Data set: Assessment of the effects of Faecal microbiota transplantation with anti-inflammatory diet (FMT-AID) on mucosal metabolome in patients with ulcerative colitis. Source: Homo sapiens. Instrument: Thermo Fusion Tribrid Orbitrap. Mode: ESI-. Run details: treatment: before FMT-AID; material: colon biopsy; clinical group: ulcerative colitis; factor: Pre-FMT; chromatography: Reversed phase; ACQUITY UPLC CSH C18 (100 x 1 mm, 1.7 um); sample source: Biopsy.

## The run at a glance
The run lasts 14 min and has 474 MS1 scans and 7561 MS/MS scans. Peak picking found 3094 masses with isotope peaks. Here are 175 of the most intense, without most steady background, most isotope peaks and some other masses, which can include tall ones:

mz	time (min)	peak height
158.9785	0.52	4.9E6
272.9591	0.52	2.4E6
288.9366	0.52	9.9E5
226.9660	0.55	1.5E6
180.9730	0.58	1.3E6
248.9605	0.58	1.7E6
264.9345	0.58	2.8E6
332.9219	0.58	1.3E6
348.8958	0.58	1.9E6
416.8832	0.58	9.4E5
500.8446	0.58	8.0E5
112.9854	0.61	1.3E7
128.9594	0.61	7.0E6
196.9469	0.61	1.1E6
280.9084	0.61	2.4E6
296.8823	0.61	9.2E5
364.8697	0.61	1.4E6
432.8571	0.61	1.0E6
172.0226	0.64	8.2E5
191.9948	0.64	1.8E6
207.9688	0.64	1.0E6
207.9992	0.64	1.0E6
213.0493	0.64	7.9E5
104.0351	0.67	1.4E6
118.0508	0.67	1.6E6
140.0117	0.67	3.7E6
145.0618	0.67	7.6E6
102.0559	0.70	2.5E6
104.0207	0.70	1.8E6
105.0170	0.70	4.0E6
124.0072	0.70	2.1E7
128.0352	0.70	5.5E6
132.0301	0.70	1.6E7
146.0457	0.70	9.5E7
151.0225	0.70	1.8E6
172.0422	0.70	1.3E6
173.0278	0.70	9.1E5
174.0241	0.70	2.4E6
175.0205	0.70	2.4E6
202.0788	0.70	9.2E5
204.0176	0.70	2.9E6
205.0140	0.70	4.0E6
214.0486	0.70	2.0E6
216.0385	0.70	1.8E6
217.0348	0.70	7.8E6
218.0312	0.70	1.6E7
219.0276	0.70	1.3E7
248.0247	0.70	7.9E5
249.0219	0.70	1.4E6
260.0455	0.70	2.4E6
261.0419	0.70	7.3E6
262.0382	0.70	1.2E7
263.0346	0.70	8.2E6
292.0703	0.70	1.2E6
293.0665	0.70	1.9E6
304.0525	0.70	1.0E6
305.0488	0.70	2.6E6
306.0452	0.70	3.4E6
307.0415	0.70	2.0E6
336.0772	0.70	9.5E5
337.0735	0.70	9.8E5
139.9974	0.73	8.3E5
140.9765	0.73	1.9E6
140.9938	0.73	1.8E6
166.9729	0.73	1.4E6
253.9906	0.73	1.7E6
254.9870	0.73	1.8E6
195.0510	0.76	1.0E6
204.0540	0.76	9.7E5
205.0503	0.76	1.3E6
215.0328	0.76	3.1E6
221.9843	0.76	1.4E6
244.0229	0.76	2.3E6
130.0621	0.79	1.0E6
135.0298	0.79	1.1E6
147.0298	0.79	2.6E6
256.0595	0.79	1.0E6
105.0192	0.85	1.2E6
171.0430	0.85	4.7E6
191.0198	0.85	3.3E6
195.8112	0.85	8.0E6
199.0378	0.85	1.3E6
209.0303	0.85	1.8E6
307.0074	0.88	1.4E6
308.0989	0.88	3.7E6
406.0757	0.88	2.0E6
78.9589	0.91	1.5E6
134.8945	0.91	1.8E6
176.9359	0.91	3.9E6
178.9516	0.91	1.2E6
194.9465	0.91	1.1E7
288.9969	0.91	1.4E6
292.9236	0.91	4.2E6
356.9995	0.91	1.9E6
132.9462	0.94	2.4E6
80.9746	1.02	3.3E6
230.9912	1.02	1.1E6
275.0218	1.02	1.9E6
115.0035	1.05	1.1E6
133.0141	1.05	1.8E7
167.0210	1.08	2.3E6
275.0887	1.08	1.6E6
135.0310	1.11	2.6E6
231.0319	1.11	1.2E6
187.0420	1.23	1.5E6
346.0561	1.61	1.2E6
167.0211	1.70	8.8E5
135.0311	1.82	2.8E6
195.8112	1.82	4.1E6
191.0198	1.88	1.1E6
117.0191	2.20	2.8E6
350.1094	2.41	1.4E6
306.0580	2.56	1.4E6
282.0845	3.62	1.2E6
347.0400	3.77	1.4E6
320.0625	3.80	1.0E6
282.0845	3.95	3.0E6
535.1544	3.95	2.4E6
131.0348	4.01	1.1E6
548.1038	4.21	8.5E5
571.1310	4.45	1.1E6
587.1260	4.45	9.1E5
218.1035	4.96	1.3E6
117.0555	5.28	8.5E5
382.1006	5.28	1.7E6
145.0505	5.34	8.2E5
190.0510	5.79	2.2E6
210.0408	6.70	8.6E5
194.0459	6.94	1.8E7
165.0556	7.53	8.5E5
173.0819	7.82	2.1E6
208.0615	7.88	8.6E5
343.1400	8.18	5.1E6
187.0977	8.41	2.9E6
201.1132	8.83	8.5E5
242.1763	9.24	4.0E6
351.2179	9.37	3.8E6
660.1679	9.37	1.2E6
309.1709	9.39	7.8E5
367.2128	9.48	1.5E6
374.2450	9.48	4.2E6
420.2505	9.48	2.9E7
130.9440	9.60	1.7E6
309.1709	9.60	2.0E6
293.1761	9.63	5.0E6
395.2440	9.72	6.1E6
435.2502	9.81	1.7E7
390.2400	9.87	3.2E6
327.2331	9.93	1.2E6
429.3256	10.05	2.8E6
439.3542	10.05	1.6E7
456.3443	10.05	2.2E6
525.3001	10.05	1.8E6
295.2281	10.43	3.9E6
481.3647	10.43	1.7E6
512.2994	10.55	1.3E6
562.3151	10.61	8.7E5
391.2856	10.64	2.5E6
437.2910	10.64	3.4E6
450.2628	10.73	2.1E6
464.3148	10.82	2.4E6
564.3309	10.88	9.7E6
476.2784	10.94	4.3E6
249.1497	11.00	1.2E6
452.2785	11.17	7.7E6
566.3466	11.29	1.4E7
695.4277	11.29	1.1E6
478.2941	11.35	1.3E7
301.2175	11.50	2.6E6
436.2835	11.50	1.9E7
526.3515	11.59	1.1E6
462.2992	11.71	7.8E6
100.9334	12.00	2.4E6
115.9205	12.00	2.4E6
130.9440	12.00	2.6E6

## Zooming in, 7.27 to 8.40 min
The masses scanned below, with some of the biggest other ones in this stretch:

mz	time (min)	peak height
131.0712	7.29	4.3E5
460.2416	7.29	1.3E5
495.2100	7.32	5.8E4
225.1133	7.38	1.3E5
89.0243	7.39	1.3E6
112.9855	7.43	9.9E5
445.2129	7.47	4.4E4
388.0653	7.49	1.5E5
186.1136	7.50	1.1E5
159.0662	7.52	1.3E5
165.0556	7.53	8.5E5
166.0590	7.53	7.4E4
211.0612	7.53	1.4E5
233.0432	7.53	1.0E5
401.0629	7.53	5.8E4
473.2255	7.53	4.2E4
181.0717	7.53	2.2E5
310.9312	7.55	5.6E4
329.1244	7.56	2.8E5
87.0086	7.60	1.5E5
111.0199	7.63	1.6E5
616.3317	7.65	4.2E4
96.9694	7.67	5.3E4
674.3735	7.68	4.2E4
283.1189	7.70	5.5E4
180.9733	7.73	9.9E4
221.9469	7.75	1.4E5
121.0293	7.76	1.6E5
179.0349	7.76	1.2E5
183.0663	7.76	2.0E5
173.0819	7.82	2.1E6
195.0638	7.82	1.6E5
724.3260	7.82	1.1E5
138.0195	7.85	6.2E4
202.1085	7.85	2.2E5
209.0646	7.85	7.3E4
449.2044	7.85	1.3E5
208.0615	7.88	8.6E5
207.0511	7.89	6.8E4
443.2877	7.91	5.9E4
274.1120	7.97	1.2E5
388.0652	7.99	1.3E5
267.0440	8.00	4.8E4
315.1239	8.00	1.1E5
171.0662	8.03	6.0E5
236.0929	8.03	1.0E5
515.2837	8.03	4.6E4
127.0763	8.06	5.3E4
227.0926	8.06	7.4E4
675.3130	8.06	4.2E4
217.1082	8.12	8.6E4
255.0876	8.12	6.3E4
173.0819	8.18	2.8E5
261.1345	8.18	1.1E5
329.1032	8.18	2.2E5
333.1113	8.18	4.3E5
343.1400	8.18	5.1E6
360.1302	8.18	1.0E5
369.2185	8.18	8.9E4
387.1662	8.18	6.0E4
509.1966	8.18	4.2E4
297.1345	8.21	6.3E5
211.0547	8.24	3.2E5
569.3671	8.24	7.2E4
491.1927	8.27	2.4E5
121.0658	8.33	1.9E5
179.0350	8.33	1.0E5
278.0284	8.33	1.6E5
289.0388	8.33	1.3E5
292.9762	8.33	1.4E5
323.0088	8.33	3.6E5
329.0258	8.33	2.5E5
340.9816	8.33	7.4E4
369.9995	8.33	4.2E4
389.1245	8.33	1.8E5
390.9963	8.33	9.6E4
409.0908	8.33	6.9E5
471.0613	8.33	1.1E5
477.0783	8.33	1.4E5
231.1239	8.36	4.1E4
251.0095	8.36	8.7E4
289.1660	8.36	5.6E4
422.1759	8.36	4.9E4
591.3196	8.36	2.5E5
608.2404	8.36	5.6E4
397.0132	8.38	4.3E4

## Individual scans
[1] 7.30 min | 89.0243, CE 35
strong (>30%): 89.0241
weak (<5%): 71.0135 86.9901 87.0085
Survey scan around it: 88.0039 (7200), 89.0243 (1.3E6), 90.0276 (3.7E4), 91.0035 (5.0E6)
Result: Likely formula C3H6O3 ([M-H]-, ion C3H5O3-).
Chance of each structure for C3H6O3 [M-H]-:
Lactic acid, CC(O)C(=O)O 24%
Dihydroxyacetone, O=C(CO)CO 13%
none of these 63%
Peaks:
89.0241 precursor
71.0135 C3H3O2-

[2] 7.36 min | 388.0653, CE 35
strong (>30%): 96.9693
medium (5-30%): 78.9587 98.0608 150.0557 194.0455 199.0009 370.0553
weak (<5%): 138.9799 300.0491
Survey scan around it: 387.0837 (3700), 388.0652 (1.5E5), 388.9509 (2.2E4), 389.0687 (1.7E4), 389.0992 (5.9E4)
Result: Composition C11H19NO12P-; not identified further. Likely class: Organooxygen compounds.
Peaks:
300.0491 C8H15NO9P-
199.0009 C4H8O7P-
194.0455 C9H8NO4-
150.0557 C8H8NO2-
138.9799 C2H4O5P-
98.0608 C5H8NO-
96.9693 H2O4P-
78.9587 O3P-

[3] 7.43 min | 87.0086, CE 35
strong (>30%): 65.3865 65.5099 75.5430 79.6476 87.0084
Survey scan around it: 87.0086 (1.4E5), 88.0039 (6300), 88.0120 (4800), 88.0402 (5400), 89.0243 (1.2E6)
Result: Best ion formula, uncertain: C3H3O3-. Possibly formed in the source. Some main peaks are unassigned, so the spectrum may be mixed.

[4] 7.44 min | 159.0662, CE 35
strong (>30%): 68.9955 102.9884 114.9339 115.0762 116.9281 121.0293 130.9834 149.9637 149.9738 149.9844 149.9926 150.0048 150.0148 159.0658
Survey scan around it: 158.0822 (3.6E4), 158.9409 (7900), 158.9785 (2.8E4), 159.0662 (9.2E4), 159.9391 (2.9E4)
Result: Best ion formula, uncertain: C7H11O4-. Some main peaks are unassigned, so the spectrum may be mixed.

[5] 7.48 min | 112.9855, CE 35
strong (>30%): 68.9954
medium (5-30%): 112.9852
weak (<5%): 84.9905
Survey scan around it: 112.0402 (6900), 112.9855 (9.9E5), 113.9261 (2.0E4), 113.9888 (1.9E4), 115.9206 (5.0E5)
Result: Likely Trifluoroacetic acid, O=C(O)C(F)(F)F (C2HF3O2, [M-H]-).
Chance of each structure for C2HF3O2 [M-H]-:
Trifluoroacetic acid, O=C(O)C(F)(F)F 81%
none of these 19%
Peaks:
112.9852 precursor
84.9905 CF3O-
68.9954 CF3-

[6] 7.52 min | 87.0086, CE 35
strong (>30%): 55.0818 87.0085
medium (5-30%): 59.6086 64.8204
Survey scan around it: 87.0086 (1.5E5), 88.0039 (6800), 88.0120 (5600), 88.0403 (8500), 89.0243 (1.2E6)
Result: Best ion formula, uncertain: C3H3O3-. A better scan would help confirm this.

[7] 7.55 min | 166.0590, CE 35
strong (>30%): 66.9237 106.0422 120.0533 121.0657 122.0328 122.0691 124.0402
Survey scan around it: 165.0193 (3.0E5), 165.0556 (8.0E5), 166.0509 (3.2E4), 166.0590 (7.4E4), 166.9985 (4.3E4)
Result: Best ion formula, uncertain: C9H9O3-. What was isolated is the M+1 isotope of that ion.

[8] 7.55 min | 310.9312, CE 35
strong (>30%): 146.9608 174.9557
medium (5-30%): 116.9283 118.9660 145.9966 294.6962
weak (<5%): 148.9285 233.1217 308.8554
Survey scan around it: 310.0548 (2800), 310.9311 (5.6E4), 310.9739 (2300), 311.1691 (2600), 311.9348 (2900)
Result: Likely inorganic or metal-containing ion.

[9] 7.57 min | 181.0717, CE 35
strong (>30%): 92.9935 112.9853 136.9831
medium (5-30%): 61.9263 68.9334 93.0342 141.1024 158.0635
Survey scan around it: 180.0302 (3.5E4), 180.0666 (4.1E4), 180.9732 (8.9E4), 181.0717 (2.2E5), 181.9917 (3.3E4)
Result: Best ion formula, uncertain: C6H13O6-. Some main peaks are unassigned, so the spectrum may be mixed.

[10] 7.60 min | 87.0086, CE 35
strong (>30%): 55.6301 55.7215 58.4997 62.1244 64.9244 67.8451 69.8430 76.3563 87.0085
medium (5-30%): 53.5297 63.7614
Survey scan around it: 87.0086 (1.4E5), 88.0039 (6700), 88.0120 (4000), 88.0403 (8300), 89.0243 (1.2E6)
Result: Best ion formula, uncertain: C3H3O3-. A better scan would help confirm this. Some main peaks are unassigned, so the spectrum may be mixed.

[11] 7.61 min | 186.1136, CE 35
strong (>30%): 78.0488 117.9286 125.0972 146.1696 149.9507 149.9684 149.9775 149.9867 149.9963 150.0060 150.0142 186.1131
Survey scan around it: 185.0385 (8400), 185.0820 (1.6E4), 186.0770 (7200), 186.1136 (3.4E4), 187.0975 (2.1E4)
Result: Composition C9H16NO3-; not identified further. A better scan would help confirm this. Some main peaks are unassigned, so the spectrum may be mixed.

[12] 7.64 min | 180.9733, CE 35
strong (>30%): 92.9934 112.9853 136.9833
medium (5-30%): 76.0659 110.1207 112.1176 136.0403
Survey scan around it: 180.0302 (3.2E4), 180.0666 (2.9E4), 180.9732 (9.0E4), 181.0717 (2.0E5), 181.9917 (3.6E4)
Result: Likely inorganic or metal-containing ion. The spectrum may be mixed.

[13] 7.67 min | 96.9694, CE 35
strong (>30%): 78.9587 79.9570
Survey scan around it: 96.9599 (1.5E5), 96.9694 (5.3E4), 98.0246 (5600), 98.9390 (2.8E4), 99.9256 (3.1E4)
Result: Likely inorganic or metal-containing ion. The spectrum may be mixed.

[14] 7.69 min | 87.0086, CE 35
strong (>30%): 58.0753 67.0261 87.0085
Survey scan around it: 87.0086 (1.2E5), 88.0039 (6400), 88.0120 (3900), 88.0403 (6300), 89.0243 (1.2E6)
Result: Best ion formula, uncertain: C3H3O3-. A better scan would help confirm this.

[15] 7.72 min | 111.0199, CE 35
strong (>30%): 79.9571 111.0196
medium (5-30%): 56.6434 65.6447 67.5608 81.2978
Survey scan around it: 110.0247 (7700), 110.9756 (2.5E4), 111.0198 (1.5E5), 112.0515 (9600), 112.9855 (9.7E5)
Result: Best ion formula, uncertain: C4H3N2O2-. A better scan would help confirm this.

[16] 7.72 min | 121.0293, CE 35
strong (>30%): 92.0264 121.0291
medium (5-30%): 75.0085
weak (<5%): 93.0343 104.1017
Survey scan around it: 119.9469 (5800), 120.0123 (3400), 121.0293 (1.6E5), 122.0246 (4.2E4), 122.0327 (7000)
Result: Tentatively 4-hydroxybenzaldehyde, O=Cc1ccc(O)cc1 or a related isomer (C7H6O2, [M-H]-). Likely class: Organooxygen compounds.
Chance of each structure for C7H6O2 [M-H]-:
4-hydroxybenzaldehyde, O=Cc1ccc(O)cc1 25%
3-Hydroxybenzaldehyde, O=Cc1cccc(O)c1 18%
3-(hydroxymethylidene)cyclopenta-1,4-diene-1-carbaldehyde, O=CC1=CC(=CO)C=C1 4%
none of these 53%
Peaks:
121.0291 precursor
93.0343 C6H5O-
92.0264 C6H4O-•

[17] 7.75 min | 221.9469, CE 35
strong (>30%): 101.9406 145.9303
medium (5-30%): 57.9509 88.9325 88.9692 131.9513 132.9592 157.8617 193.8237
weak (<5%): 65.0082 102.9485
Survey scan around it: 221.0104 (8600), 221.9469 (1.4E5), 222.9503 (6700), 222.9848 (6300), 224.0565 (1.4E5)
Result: Likely inorganic or metal-containing ion.

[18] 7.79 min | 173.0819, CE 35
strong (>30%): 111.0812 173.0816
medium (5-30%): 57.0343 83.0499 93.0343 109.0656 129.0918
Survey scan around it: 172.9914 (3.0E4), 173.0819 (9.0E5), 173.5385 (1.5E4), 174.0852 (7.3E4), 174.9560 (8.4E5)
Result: [M-H]- of Suberic acid (C8H14O4); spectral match. O=C(O)CCCCCCC(=O)O In shorthand, FA 8:1;O2. A positional isomer or stereoisomer could give the same spectrum.
Peaks:
173.0816 precursor
129.0918 C7H13O2-
111.0812 C7H11O-
109.0656 C7H9O-
83.0499 C5H7O-
57.0343 C3H5O-

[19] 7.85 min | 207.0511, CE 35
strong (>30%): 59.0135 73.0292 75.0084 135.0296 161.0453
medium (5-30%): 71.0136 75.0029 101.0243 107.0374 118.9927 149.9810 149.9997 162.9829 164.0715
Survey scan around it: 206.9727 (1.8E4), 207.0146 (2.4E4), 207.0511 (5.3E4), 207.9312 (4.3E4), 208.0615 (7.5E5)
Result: Composition C7H11O7-; not identified further.
Peaks:
161.0453 C6H9O5-
135.0296 C4H7O5-
101.0243 C4H5O3-
75.0084 C2H3O3-
73.0292 C3H5O2-
71.0136 C3H3O2-
59.0135 C2H3O2-

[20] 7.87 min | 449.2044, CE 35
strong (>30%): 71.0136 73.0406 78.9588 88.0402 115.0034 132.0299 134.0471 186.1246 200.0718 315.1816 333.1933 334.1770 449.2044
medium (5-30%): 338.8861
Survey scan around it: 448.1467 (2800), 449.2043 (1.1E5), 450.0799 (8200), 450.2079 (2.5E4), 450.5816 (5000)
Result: Likely formula C21H30N4O7 ([M-H]-, ion C21H29N4O7-). Likely class: Polypeptides.
Peaks:
449.2044 precursor
334.1770 C17H24N3O4-
333.1933 C17H25N4O3-
315.1816 C17H23N4O2-
200.0718 C12H10NO2-
186.1246 C8H16N3O2-
132.0299 C4H6NO4-
115.0034 C4H3O4-
88.0402 C3H6NO2-
73.0406 C2H5N2O-
71.0136 C3H3O2-

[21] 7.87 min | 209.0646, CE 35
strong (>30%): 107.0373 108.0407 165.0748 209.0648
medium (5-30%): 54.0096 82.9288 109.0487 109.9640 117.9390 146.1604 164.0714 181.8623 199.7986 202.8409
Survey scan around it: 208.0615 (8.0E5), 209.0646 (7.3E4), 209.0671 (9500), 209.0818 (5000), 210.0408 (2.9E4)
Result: Best ion formula, uncertain: C10H10NO4-. What was isolated is the M+1 isotope of that ion.

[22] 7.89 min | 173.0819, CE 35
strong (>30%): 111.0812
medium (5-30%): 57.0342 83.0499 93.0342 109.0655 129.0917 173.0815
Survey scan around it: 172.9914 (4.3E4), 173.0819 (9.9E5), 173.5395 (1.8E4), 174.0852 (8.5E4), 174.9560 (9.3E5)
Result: Neutral formula C8H14O4 ([M-H]-); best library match Suberic acid, SMILES O=C(O)CCCCCCC(=O)O.
Peaks:
173.0815 precursor
129.0917 C7H13O2-
111.0812 C7H11O-
109.0655 C7H9O-
83.0499 C5H7O-
57.0342 C3H5O-

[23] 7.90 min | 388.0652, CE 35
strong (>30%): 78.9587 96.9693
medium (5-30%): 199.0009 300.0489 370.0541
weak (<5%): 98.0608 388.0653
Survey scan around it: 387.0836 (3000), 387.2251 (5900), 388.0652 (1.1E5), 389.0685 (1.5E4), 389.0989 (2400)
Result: Composition C11H19NO12P-; not identified further.
Peaks:
388.0653 precursor
370.0541 C11H17NO11P-
300.0489 C8H15NO9P-
199.0009 C4H8O7P-
98.0608 C5H8NO-
96.9693 H2O4P-
78.9587 O3P-

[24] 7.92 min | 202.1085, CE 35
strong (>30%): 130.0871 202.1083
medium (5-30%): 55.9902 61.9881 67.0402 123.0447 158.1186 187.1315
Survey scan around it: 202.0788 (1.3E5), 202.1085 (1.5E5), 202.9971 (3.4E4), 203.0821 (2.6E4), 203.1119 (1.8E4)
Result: Composition C9H16NO4-; not identified further.
Peaks:
202.1083 precursor
158.1186 C8H16NO2-
130.0871 C6H12NO2-
123.0447 C7H7O2-

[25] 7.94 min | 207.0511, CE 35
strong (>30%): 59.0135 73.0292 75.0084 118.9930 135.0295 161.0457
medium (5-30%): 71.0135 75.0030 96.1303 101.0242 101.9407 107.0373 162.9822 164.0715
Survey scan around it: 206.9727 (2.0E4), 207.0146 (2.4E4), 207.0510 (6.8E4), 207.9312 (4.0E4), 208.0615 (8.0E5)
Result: Composition C7H11O7-; not identified further.
Peaks:
161.0457 C6H9O5-
135.0295 C4H7O5-
101.0242 C4H5O3-
75.0084 C2H3O3-
73.0292 C3H5O2-
71.0135 C3H3O2-
59.0135 C2H3O2-

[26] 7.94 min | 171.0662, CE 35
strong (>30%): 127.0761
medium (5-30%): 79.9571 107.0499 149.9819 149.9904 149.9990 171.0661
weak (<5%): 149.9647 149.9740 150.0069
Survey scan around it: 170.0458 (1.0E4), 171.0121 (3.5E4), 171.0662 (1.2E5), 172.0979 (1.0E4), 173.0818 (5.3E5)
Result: Likely formula C8H12O4 ([M-H]-, ion C8H11O4-).
Chance of each structure for C8H12O4 [M-H]-:
1,4-Cyclohexanedicarboxylic acid, O=C(O)C1CCC(C(=O)O)CC1 7%
2-(1-Methylethylidene)pentanedioic acid, CC(C)=C(CCC(=O)O)C(=O)O 5%
2,3-dimethylhex-2-enedioic acid, CC(CCC(=O)O)=C(C)C(=O)O 5%
none of these 83%
Peaks:
171.0661 precursor
127.0761 C7H11O2-
107.0499 C7H7O-

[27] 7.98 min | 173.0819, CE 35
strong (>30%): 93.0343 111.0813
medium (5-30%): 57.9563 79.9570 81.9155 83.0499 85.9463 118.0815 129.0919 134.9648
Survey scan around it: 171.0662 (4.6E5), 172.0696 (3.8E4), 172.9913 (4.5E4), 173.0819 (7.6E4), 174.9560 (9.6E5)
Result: Composition C8H13O4-; not identified further.
Peaks:
129.0919 C7H13O2-
111.0813 C7H11O-
93.0343 C6H5O-
83.0499 C5H7O-

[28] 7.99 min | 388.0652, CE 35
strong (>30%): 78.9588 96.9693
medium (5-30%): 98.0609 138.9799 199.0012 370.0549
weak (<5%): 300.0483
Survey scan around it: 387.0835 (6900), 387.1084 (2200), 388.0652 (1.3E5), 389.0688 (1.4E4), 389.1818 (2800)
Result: Composition C11H19NO12P-; not identified further.
Peaks:
300.0483 C8H15NO9P-
199.0012 C4H8O7P-
138.9799 C2H4O5P-
98.0609 C5H8NO-
96.9693 H2O4P-
78.9588 O3P-

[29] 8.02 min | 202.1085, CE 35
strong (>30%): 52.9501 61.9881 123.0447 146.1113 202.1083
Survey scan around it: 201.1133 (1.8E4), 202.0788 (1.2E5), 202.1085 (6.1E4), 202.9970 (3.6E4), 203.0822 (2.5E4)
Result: Composition C9H16NO4-; not identified further.
Peaks:
202.1083 precursor
123.0447 C7H7O2-

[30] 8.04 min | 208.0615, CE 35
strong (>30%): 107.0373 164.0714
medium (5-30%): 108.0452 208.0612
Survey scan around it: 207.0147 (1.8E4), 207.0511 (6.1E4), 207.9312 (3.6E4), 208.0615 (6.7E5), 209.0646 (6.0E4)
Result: Composition C10H10NO4-; not identified further. Likely class: Benzene and substituted derivatives.
Peaks:
208.0612 precursor
164.0714 C9H10NO2-
108.0452 C6H6NO-
107.0373 C6H5NO-•

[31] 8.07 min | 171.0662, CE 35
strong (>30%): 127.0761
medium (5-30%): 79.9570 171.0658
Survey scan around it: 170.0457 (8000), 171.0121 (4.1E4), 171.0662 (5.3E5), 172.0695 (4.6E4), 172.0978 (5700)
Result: Likely formula C8H12O4 ([M-H]-, ion C8H11O4-).
Chance of each structure for C8H12O4 [M-H]-:
1,4-Cyclohexanedicarboxylic acid, O=C(O)C1CCC(C(=O)O)CC1 23%
1,2-Cyclohexanedicarboxylic acid, O=C(O)C1CCCCC1C(=O)O 7%
1,3-Cyclohexanedicarboxylic acid, O=C(O)C1CCCC(C(=O)O)C1 6%
cyclohexane-1,1-dicarboxylic acid, O=C(O)C1(C(=O)O)CCCCC1 3%
none of these 61%
Peaks:
171.0658 precursor
127.0761 C7H11O2-

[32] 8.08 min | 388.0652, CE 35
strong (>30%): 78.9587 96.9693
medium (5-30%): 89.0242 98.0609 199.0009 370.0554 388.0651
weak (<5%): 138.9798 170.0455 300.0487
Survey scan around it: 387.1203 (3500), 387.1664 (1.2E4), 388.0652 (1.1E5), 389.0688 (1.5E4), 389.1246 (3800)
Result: Composition C11H19NO12P-; not identified further.
Peaks:
388.0651 precursor
300.0487 C8H15NO9P-
199.0009 C4H8O7P-
170.0455 C7H8NO4-
138.9798 C2H4O5P-
98.0609 C5H8NO-
96.9693 H2O4P-
89.0242 C3H5O3-
78.9587 O3P-

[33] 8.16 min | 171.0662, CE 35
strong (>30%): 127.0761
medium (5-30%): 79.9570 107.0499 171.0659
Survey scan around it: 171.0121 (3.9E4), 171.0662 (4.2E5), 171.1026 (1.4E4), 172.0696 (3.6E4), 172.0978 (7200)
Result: Likely formula C8H12O4 ([M-H]-, ion C8H11O4-).
Chance of each structure for C8H12O4 [M-H]-:
1,4-Cyclohexanedicarboxylic acid, O=C(O)C1CCC(C(=O)O)CC1 23%
1,2-Cyclohexanedicarboxylic acid, O=C(O)C1CCCCC1C(=O)O 7%
1,3-Cyclohexanedicarboxylic acid, O=C(O)C1CCCC(C(=O)O)C1 6%
cyclohexane-1,1-dicarboxylic acid, O=C(O)C1(C(=O)O)CCCCC1 3%
none of these 61%
Peaks:
171.0659 precursor
127.0761 C7H11O2-
107.0499 C7H7O-

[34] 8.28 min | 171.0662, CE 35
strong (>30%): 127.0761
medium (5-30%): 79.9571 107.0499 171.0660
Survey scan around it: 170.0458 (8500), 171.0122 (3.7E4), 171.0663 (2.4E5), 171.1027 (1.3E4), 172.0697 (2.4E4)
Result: Likely formula C8H12O4 ([M-H]-, ion C8H11O4-).
Chance of each structure for C8H12O4 [M-H]-:
1,4-Cyclohexanedicarboxylic acid, O=C(O)C1CCC(C(=O)O)CC1 23%
1,2-Cyclohexanedicarboxylic acid, O=C(O)C1CCCCC1C(=O)O 7%
1,3-Cyclohexanedicarboxylic acid, O=C(O)C1CCCC(C(=O)O)C1 6%
cyclohexane-1,1-dicarboxylic acid, O=C(O)C1(C(=O)O)CCCCC1 3%
none of these 61%
Peaks:
171.0660 precursor
127.0761 C7H11O2-
107.0499 C7H7O-

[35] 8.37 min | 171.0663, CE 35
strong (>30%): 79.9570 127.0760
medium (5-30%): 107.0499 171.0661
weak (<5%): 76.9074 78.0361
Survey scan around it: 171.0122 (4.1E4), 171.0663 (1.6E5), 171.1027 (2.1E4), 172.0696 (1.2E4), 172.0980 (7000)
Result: Likely formula C8H12O4 ([M-H]-, ion C8H11O4-).
Chance of each structure for C8H12O4 [M-H]-:
1,4-Cyclohexanedicarboxylic acid, O=C(O)C1CCC(C(=O)O)CC1 23%
1,2-Cyclohexanedicarboxylic acid, O=C(O)C1CCCCC1C(=O)O 7%
1,3-Cyclohexanedicarboxylic acid, O=C(O)C1CCCC(C(=O)O)C1 6%
cyclohexane-1,1-dicarboxylic acid, O=C(O)C1(C(=O)O)CCCCC1 3%
none of these 61%
Peaks:
171.0661 precursor
127.0760 C7H11O2-
107.0499 C7H7O-

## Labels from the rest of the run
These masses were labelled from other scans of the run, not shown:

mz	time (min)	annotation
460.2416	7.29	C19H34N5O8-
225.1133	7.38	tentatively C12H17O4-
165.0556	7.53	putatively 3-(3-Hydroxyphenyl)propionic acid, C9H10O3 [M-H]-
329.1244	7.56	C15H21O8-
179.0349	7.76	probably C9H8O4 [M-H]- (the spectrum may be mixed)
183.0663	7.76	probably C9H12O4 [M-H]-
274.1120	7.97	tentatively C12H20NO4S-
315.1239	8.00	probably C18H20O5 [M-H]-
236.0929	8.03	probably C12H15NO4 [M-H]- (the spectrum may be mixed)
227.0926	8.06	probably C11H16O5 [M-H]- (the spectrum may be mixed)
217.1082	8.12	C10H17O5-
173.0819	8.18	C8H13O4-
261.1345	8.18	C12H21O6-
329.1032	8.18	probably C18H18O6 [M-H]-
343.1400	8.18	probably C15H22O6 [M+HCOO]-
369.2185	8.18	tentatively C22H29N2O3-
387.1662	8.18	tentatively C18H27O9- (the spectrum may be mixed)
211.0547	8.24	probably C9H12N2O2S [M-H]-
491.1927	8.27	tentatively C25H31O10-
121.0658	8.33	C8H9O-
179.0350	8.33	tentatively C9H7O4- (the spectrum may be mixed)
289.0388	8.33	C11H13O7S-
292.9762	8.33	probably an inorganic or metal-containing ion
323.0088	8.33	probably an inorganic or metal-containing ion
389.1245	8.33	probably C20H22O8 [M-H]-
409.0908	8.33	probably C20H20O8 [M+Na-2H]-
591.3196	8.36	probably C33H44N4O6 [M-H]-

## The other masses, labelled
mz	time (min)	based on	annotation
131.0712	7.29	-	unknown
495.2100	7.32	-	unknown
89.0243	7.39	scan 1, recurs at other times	probably C3H6O3 [M-H]- (perhaps background, or a peak's tail)
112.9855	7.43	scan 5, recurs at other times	likely Trifluoroacetic acid, C2HF3O2 [M-H]-, usually a lab contaminant (perhaps background, or a peak's tail)
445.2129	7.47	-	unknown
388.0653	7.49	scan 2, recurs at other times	C11H19NO12P- (perhaps background, or a peak's tail)
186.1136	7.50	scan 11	probably C9H16NO3- (the spectrum may be mixed)
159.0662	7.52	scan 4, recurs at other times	tentatively C7H11O4- (the spectrum may be mixed) (perhaps background, or a peak's tail)
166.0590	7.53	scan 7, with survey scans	probably an isotope peak of 165.0556
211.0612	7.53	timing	probably [M+HCOO]- of the molecule that gives 165.0556 (putatively 3-(3-Hydroxyphenyl)propionic acid)
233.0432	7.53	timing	probably [M-H+HCOONa]- of the molecule that gives 165.0556 (putatively 3-(3-Hydroxyphenyl)propionic acid)
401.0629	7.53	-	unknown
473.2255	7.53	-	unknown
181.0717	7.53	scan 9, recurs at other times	tentatively C6H13O6- (the spectrum may be mixed) (perhaps background, or a peak's tail)
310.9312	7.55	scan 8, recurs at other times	probably an inorganic or metal-containing ion (perhaps background, or a peak's tail)
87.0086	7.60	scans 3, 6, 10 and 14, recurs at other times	tentatively C3H3O3- (the spectrum may be mixed) (perhaps background, or a peak's tail)
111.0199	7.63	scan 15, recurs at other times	tentatively C4H3N2O2- (perhaps background, or a peak's tail)
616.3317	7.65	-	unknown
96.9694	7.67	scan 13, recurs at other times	probably an inorganic or metal-containing ion (perhaps background, or a peak's tail)
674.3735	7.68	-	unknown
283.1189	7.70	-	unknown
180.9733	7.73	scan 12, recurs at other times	probably an inorganic or metal-containing ion (perhaps background, or a peak's tail)
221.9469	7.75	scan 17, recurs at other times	probably an inorganic or metal-containing ion (perhaps background, or a peak's tail)
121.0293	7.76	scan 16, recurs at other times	tentatively 4-hydroxybenzaldehyde or an isomer, C7H6O2 [M-H]- (perhaps background, or a peak's tail)
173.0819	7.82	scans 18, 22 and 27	putatively Suberic acid, C8H14O4 [M-H]-
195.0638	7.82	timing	probably [M+Na-2H]- of the molecule that gives 173.0819 (putatively Suberic acid)
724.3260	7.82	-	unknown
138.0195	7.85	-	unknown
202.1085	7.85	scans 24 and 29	C9H16NO4-
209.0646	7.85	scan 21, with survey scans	probably an isotope peak of 208.0615
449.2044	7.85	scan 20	probably C21H30N4O7 [M-H]-
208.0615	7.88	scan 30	C10H10NO4-
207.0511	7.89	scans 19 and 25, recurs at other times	C7H11O7- (perhaps background, or a peak's tail)
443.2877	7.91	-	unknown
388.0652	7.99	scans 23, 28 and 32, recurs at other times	C11H19NO12P- (perhaps background, or a peak's tail)
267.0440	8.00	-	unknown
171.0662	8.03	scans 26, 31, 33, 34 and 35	probably C8H12O4 [M-H]-
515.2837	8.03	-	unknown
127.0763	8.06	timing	probably an in-source fragment of the molecule that gives 171.0662 (C8H12O4)
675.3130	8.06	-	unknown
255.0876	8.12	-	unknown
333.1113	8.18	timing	probably [M+Cl]- of the molecule that gives 343.1400 (C15H22O6)
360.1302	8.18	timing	probably [M+NO3]- of the molecule that gives 343.1400 (C15H22O6)
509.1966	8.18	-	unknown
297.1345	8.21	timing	probably [M-H]- of the molecule that gives 343.1400 (C15H22O6)
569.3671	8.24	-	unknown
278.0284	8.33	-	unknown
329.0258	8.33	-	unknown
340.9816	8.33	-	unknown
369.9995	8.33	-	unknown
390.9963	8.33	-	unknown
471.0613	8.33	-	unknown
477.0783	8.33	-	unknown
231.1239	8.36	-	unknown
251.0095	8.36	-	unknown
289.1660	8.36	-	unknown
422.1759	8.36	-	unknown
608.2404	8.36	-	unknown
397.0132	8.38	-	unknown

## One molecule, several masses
- At 7.53 min, 3 masses probably come from one molecule, putatively 3-(3-Hydroxyphenyl)propionic acid (C9H10O3): 165.0556 [M-H]-, 211.0612 [M+HCOO]- and 233.0432 [M-H+HCOONa]-.
- At 7.82 min, 2 masses probably come from one molecule, putatively Suberic acid (C8H14O4): 173.0819 [M-H]- and 195.0638 [M+Na-2H]-.
- At 8.03 min, 2 masses probably come from one molecule, C8H12O4: 171.0662 [M-H]- and 127.0763 fragment.
- At 8.18 min, 4 masses probably come from one molecule, C15H22O6: 343.1400 [M+HCOO]-, 297.1345 [M-H]-, 333.1113 [M+Cl]- and 360.1302 [M+NO3]-.